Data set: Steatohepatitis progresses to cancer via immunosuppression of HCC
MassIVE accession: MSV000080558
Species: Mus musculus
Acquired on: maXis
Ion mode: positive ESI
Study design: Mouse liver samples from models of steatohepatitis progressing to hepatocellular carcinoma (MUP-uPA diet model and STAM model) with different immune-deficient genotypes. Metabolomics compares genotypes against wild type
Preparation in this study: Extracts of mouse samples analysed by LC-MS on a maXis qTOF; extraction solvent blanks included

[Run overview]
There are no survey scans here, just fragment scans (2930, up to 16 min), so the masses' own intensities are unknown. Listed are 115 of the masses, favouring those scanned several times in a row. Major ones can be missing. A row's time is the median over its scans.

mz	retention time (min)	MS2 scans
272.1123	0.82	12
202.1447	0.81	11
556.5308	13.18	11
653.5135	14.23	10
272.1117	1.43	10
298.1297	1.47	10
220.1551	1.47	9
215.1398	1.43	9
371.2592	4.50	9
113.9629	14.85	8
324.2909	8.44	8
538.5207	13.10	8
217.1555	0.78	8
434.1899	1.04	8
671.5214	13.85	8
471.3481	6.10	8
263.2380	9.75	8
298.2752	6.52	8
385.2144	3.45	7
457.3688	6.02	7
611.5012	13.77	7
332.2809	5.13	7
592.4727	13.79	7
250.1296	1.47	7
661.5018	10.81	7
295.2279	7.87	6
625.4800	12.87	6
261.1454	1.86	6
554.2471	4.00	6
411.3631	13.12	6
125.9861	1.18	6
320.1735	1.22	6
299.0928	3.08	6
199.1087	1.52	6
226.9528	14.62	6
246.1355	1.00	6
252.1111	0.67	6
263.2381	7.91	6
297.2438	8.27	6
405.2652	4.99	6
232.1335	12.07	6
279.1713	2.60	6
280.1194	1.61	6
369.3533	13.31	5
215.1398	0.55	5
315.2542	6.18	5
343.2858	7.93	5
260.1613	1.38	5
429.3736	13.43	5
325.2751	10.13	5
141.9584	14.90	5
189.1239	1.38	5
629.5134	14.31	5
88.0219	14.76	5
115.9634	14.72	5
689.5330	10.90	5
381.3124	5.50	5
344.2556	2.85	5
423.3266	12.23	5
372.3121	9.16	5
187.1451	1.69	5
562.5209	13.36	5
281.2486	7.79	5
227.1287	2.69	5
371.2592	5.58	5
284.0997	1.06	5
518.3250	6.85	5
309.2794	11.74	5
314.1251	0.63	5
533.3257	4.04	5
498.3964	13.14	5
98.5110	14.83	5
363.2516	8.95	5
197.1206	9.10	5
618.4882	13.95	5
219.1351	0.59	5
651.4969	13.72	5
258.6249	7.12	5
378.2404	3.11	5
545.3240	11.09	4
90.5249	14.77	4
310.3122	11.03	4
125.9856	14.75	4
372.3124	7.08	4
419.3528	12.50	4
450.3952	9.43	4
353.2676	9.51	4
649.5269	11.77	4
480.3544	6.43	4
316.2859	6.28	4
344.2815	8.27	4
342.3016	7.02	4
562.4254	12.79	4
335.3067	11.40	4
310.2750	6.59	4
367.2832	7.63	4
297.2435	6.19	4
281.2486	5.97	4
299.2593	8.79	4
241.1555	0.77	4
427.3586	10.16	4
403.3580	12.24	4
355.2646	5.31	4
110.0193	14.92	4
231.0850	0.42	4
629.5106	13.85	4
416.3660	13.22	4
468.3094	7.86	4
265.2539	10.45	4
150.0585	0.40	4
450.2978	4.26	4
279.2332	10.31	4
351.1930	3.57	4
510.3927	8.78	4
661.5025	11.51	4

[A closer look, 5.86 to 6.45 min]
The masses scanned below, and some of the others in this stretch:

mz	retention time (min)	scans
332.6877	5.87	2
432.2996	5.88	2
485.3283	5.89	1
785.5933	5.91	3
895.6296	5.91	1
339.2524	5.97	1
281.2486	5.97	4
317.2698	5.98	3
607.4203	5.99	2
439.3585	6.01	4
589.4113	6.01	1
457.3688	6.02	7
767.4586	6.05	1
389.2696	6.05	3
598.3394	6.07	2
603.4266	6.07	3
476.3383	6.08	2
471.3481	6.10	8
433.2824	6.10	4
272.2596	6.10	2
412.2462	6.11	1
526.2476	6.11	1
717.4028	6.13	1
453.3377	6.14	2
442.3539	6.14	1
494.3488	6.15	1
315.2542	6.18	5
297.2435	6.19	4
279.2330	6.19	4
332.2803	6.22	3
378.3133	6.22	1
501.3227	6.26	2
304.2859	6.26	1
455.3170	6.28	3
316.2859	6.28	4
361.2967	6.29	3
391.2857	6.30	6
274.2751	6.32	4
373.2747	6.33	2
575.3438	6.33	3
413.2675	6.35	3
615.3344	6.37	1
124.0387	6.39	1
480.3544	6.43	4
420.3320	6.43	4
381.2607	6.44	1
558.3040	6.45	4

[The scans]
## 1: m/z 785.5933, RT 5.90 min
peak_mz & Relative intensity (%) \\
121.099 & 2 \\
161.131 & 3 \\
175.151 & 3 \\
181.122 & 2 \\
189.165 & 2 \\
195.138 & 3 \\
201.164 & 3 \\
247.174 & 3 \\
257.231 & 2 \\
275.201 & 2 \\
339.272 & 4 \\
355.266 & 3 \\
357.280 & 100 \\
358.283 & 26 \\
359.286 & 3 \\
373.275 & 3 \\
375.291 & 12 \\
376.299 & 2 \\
Fragments: 375.291 C24H39O3+, 357.280 C24H37O2+. The ion is C48H81O8+. Class: Steroids and steroid derivatives.

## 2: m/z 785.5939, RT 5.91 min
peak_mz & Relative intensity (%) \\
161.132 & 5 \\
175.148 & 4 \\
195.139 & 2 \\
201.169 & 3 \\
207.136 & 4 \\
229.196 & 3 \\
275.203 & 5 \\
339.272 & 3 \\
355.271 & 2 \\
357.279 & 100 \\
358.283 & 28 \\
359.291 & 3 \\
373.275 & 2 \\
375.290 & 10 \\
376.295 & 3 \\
Fragments: 375.290 C24H39O3+, 357.279 C24H37O2+. The ion is C48H81O8+. Class: Steroids and steroid derivatives.

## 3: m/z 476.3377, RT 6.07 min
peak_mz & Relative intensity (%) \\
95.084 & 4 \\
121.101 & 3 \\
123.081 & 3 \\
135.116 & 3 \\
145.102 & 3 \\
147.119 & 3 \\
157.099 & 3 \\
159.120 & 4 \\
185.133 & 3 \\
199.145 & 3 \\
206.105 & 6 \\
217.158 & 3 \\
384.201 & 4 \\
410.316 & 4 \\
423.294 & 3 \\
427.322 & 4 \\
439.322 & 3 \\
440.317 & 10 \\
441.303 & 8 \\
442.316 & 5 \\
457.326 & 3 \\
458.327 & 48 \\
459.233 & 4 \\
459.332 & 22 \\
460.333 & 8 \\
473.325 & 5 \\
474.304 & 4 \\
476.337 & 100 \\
Mass differences fit H2O to 458.327. Ion formula probably C28H46NO5+.

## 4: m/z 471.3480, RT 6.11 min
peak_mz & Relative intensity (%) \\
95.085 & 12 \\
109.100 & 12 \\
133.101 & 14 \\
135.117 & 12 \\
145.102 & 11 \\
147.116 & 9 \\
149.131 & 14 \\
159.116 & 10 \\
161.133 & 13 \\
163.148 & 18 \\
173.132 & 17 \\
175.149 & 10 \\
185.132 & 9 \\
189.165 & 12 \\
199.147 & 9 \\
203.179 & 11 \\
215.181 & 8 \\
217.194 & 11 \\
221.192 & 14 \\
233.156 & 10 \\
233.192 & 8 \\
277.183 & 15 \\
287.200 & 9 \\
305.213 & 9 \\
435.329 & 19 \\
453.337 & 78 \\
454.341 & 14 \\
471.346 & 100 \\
Fragment formulas: 453.337 C30H45O3+, 173.132 C13H17+, 163.148 C12H19+, 133.101 C10H13+. The ion is C30H47O4+.

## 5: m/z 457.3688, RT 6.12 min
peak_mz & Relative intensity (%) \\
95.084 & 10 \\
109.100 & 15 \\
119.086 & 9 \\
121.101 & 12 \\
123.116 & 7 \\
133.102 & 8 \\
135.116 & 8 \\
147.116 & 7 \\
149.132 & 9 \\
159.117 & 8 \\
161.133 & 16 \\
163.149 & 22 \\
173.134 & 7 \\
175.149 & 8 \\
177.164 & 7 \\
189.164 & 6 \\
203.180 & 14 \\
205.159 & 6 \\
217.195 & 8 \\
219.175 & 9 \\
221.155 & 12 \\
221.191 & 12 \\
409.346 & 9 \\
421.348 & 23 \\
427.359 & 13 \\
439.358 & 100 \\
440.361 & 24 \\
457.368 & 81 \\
Peaks explained: 439.358 C30H47O2+, 421.348 C30H45O+, 221.191 C15H25O+, 203.180 C15H23+, 163.149 C12H19+, 161.133 C12H17+. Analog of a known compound (CC(=CCCC(CO)C1CCC2(C)C3=C(CCC12C)C1(C)CCC(=O)C(C)(C)C1CC3)C(=O)O); mass difference -13.9793, +H2 -O. So [M+H]+ of C30H48O3. The link is tentative.

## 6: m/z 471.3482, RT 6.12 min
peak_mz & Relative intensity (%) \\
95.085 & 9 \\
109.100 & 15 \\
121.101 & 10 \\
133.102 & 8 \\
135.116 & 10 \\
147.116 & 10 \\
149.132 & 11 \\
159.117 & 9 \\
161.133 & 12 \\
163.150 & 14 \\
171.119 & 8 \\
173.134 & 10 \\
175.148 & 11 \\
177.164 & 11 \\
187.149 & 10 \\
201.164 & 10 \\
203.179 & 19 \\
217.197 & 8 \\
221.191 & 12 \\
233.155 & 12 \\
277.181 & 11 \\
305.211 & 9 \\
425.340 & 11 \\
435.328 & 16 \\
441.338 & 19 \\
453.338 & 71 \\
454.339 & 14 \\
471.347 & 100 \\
Fragment formulas: 453.338 C30H45O3+, 441.338 C29H45O3+, 435.328 C30H43O2+, 233.155 C15H21O2+, 203.179 C15H23+, 109.100 C8H13+. C30H47O4+; most likely C30H46O4 as [M+H]+. No structure assigned.

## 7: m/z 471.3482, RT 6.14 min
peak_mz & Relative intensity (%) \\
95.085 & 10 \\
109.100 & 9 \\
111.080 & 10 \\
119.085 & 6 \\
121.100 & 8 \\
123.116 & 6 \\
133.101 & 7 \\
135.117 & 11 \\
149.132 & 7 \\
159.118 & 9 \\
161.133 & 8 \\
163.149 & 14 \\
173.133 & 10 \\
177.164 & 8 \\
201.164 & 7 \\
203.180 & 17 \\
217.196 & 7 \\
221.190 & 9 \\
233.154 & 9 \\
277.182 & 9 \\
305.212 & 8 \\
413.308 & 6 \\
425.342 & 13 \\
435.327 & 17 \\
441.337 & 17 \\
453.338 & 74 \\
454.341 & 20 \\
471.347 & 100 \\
The ion is C30H47O4+.

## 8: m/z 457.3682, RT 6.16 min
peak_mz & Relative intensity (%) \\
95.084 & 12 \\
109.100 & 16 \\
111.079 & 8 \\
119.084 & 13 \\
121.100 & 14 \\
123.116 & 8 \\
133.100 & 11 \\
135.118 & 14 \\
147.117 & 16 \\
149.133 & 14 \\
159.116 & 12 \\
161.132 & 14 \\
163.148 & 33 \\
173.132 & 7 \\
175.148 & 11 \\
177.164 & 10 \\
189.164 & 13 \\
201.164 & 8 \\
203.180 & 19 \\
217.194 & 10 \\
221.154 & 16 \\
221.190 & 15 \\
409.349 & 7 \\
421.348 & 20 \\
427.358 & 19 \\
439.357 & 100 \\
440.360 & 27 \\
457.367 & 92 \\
C30H49O3+; most likely C30H48O3 as [M+H]+. No structure assigned.

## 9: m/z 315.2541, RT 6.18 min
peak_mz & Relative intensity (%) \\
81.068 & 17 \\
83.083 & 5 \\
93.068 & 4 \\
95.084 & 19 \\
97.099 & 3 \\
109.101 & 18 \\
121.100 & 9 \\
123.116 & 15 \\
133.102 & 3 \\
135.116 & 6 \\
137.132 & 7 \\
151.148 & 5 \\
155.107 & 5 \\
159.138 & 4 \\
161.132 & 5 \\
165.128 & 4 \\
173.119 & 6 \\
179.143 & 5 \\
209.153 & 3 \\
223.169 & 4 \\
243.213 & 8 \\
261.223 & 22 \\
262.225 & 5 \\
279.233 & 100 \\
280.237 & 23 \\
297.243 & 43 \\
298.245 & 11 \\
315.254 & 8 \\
The ion is C18H35O4+.

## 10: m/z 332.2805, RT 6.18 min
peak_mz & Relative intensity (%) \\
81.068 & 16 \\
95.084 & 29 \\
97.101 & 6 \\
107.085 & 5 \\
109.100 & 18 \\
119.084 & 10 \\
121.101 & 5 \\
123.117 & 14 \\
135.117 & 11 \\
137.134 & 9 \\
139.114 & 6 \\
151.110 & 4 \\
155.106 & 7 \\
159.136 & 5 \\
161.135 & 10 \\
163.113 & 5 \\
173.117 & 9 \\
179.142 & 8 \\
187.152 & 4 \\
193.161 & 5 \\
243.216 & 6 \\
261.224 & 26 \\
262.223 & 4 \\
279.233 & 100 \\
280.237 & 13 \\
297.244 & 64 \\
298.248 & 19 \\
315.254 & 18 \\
C18H38NO4+; most likely C18H34O4 as [M+NH4]+. No structure assigned.

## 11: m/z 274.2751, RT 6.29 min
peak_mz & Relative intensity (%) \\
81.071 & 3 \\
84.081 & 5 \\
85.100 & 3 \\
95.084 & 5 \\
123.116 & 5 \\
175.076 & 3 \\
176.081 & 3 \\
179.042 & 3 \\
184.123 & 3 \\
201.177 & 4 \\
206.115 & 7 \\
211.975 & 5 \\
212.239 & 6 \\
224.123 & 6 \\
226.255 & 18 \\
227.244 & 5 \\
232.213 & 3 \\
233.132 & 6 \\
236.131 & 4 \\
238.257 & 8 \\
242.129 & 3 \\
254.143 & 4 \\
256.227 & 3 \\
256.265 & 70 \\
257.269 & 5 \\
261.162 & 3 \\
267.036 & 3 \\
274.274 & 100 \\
The ion is C16H36NO2+.

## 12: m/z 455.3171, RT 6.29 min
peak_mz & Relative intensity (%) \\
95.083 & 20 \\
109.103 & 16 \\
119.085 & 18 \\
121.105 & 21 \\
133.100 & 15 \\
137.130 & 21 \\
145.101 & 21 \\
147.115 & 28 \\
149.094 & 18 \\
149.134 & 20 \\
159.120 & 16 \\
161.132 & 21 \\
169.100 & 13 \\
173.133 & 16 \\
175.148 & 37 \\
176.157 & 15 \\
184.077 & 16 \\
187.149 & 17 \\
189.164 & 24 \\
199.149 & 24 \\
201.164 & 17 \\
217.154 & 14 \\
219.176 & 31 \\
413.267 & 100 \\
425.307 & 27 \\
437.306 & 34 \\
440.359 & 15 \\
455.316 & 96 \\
Mass differences fit H2O to 437.306, C3H6 to 413.267. Ion formula probably C29H43O4+.

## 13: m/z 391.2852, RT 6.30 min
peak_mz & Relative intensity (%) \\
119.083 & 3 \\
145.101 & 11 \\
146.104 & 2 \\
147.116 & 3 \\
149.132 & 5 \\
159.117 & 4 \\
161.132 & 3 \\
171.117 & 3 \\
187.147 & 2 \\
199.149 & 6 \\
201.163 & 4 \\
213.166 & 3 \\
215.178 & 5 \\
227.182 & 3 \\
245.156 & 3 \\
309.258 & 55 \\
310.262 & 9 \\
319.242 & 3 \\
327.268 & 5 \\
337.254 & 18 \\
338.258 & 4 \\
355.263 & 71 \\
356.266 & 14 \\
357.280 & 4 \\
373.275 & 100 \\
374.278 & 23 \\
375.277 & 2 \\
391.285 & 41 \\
Fragments: 373.275 C24H37O3+, 355.263 C24H35O2+, 337.254 C24H33O+, 309.258 C23H33+. [M+H]+ of 12-Ketolithocholic acid (C24H38O4); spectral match. CC(CCC(=O)O)C1CCC2C3CCC4CC(O)CCC4(C)C3CC(=O)C12C

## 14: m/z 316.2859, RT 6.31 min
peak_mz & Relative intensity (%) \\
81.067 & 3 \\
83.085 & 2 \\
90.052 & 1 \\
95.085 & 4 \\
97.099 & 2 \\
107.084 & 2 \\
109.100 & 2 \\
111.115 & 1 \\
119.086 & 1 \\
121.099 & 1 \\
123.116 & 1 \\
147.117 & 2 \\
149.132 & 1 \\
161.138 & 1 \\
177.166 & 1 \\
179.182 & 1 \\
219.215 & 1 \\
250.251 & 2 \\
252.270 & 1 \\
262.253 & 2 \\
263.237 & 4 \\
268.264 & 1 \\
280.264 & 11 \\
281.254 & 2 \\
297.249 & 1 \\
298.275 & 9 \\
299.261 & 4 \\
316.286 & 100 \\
Fragments: 298.275 C18H36NO2+, 280.264 C18H34NO+, 263.237 C18H31O+, 95.085 C7H11+. The ion is C18H38NO3+.
Ranked candidates for C18H34O3 [M+NH4]+:
FA 18:1+1O, CCCCCCCCC1OC1CCCCCCCC(=O)O: 0.11
not listed: 0.89

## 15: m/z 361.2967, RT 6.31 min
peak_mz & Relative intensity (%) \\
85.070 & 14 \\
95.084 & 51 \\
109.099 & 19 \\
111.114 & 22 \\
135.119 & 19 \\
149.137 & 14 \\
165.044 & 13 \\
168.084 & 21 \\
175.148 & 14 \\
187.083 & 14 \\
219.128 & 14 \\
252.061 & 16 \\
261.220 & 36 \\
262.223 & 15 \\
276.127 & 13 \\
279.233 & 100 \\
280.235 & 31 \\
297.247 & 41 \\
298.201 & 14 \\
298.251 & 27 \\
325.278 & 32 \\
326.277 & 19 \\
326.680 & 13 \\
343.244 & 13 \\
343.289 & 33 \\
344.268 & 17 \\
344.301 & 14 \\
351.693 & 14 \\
Ion formula probably C20H41O5+. Much of the strong signal is not assigned to this ion.

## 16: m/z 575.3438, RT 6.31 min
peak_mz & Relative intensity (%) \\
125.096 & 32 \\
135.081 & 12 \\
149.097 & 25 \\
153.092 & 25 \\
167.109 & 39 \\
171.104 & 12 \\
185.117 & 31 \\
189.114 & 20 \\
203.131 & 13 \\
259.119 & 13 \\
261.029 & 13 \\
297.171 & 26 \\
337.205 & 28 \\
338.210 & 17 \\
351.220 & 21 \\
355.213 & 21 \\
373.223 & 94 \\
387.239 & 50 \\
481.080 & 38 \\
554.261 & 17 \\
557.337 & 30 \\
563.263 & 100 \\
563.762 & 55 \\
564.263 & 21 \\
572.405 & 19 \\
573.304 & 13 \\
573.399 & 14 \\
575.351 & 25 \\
Small ions: 149.097 C10H13O+. No formula scored well. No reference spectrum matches.

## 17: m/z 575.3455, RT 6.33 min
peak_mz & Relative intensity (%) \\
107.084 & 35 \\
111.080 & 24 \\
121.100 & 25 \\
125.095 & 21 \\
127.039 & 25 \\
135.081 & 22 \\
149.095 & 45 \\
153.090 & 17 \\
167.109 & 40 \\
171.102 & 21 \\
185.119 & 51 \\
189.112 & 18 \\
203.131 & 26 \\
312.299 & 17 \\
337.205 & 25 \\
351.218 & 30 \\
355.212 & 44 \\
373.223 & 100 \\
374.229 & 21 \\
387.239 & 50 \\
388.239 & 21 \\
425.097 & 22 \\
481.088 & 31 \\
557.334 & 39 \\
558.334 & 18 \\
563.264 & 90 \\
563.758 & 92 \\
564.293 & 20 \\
Mass differences fit H2O to 557.334. Small ions: 171.102 C9H15O3+, 135.081 C9H11O+. No formula scored well. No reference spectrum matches.

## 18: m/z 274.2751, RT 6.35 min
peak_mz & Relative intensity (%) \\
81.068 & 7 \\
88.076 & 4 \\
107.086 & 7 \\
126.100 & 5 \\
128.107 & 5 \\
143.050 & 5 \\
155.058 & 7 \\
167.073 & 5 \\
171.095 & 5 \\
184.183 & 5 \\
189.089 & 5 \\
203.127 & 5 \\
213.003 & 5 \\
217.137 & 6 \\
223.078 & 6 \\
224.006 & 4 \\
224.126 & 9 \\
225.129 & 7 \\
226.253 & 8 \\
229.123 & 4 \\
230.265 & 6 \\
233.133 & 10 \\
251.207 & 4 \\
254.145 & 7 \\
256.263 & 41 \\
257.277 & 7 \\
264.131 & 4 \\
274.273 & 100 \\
Mass differences fit H2O to 256.263. The ion is C16H36NO2+.

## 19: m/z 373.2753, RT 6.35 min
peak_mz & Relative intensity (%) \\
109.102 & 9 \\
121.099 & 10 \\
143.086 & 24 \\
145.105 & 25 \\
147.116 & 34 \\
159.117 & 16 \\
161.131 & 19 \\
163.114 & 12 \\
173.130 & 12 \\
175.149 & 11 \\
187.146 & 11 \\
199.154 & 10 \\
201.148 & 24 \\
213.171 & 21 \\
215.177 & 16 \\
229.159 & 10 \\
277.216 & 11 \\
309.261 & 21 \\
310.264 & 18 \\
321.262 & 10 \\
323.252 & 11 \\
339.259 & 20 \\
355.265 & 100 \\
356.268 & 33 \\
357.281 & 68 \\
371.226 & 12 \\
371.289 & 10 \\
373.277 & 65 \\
Small ions: 159.117 C12H15+, 147.116 C11H15+, 143.086 C11H11+, 109.102 C8H13+. No formula scored well. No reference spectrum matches.

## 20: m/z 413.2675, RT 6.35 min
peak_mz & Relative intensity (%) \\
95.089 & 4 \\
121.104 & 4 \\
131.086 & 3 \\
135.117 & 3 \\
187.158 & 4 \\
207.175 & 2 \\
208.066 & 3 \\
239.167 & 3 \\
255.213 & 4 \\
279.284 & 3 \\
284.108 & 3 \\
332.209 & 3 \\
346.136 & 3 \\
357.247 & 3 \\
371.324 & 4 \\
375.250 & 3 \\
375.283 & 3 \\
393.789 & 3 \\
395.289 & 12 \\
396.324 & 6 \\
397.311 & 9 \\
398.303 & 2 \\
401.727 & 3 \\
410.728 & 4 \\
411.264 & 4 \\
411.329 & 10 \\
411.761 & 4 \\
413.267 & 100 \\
Ion formula probably C24H38NaO4+. A better scan would help confirm this.

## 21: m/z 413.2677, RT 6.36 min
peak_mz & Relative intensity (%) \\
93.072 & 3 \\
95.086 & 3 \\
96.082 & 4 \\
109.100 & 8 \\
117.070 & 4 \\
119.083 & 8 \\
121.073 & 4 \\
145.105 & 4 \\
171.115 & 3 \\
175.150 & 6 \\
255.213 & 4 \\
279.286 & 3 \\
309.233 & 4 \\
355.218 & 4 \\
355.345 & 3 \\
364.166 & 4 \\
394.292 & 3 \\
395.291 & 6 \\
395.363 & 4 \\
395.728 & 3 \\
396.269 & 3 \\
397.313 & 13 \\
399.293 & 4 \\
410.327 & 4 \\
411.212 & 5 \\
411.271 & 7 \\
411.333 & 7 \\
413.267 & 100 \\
Ion formula probably C24H38NaO4+. A better scan would help confirm this.

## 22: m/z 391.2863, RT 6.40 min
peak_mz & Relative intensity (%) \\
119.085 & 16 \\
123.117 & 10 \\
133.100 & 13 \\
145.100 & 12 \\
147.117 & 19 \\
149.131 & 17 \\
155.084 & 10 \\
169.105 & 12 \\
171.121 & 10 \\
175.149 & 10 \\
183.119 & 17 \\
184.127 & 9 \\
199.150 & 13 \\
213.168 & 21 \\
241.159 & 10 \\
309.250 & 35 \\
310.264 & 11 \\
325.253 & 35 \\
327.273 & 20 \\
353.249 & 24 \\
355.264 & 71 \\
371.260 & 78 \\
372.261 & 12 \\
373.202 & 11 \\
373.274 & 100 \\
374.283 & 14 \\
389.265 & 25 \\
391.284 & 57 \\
Mass differences fit H2O to 373.274, 2 H2O to 355.264. [M+H]+ of C24H38O4; probably 12-Ketolithocholic acid, CC(CCC(=O)O)C1CCC2C3CCC4CC(O)CCC4(C)C3CC(=O)C12C or a near isomer.

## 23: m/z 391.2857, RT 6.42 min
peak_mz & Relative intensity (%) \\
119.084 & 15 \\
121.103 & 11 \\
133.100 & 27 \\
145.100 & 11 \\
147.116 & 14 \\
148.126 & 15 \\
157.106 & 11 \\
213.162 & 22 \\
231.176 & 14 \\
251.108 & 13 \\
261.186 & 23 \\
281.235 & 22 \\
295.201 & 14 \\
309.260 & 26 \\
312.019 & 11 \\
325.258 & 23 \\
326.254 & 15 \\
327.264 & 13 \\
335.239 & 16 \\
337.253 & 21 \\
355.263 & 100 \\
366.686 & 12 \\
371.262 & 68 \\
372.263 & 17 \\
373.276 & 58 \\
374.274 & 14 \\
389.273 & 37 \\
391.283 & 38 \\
Mass differences fit 2 H2O to 355.263, 3 H2O to 337.253. The ion is C24H39O4+.

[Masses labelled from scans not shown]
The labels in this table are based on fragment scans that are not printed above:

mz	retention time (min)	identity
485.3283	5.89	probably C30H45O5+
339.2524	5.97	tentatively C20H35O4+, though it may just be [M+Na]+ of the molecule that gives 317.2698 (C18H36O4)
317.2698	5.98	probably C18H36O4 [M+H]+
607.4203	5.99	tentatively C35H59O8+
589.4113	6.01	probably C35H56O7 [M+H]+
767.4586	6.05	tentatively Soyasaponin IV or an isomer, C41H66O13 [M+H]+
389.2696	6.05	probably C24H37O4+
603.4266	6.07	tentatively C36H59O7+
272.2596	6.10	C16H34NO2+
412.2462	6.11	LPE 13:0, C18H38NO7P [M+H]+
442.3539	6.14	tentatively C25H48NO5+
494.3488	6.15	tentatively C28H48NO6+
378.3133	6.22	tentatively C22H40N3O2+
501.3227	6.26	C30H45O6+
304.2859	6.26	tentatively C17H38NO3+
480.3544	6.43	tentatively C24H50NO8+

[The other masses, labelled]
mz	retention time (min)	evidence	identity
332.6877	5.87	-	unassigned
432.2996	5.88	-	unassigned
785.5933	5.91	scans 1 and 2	C48H81O8+
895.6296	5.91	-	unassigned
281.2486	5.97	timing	probably [M+H-2H2O]+ of the molecule that gives 317.2698 (C18H36O4)
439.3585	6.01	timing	probably [M+H-H2O]+ of the molecule that gives 457.3688 (C30H48O3)
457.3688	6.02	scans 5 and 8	probably C30H48O3 [M+H]+
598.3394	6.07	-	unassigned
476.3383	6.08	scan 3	tentatively C28H46NO5+
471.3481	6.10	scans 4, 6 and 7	probably C30H46O4 [M+H]+
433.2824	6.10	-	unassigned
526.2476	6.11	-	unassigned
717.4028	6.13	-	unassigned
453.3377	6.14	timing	probably [M+H-H2O]+ of the molecule that gives 471.3481 (C30H46O4)
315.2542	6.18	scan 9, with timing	probably [M+H]+ of the molecule that gives 332.2803 (C18H34O4)
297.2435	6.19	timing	probably [M+H-H2O]+ of the molecule that gives 332.2803 (C18H34O4)
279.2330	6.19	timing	probably [M+H-2H2O]+ of the molecule that gives 332.2803 (C18H34O4)
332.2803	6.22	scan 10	probably C18H34O4 [M+NH4]+
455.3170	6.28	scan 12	tentatively C29H43O4+
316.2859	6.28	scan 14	C18H38NO3+
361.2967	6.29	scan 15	tentatively C20H41O5+ (the spectrum may be mixed)
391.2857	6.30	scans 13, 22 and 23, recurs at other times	putatively 12-Ketolithocholic acid, C24H38O4 [M+H]+ (perhaps background, or a peak's tail)
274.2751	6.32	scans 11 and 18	probably C16H36NO2+
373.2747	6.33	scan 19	unassigned
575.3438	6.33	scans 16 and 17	unassigned
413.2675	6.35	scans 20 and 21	tentatively C24H38NaO4+
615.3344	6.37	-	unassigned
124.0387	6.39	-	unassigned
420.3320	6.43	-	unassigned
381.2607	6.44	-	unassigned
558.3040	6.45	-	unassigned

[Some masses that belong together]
- At 5.98 min, 2 masses probably come from one molecule, C18H36O4: 317.2698 [M+H]+ and 281.2486 [M+H-2H2O]+.
- At 6.02 min, 2 masses probably come from one molecule, C30H48O3: 457.3688 [M+H]+ and 439.3585 [M+H-H2O]+.
- At 6.10 min, 2 masses probably come from one molecule, C30H46O4: 471.3481 [M+H]+ and 453.3377 [M+H-H2O]+.
- At 6.22 min, 4 masses probably come from one molecule, C18H34O4: 332.2803 [M+NH4]+, 315.2542 [M+H]+, 297.2435 [M+H-H2O]+ and 279.2330 [M+H-2H2O]+.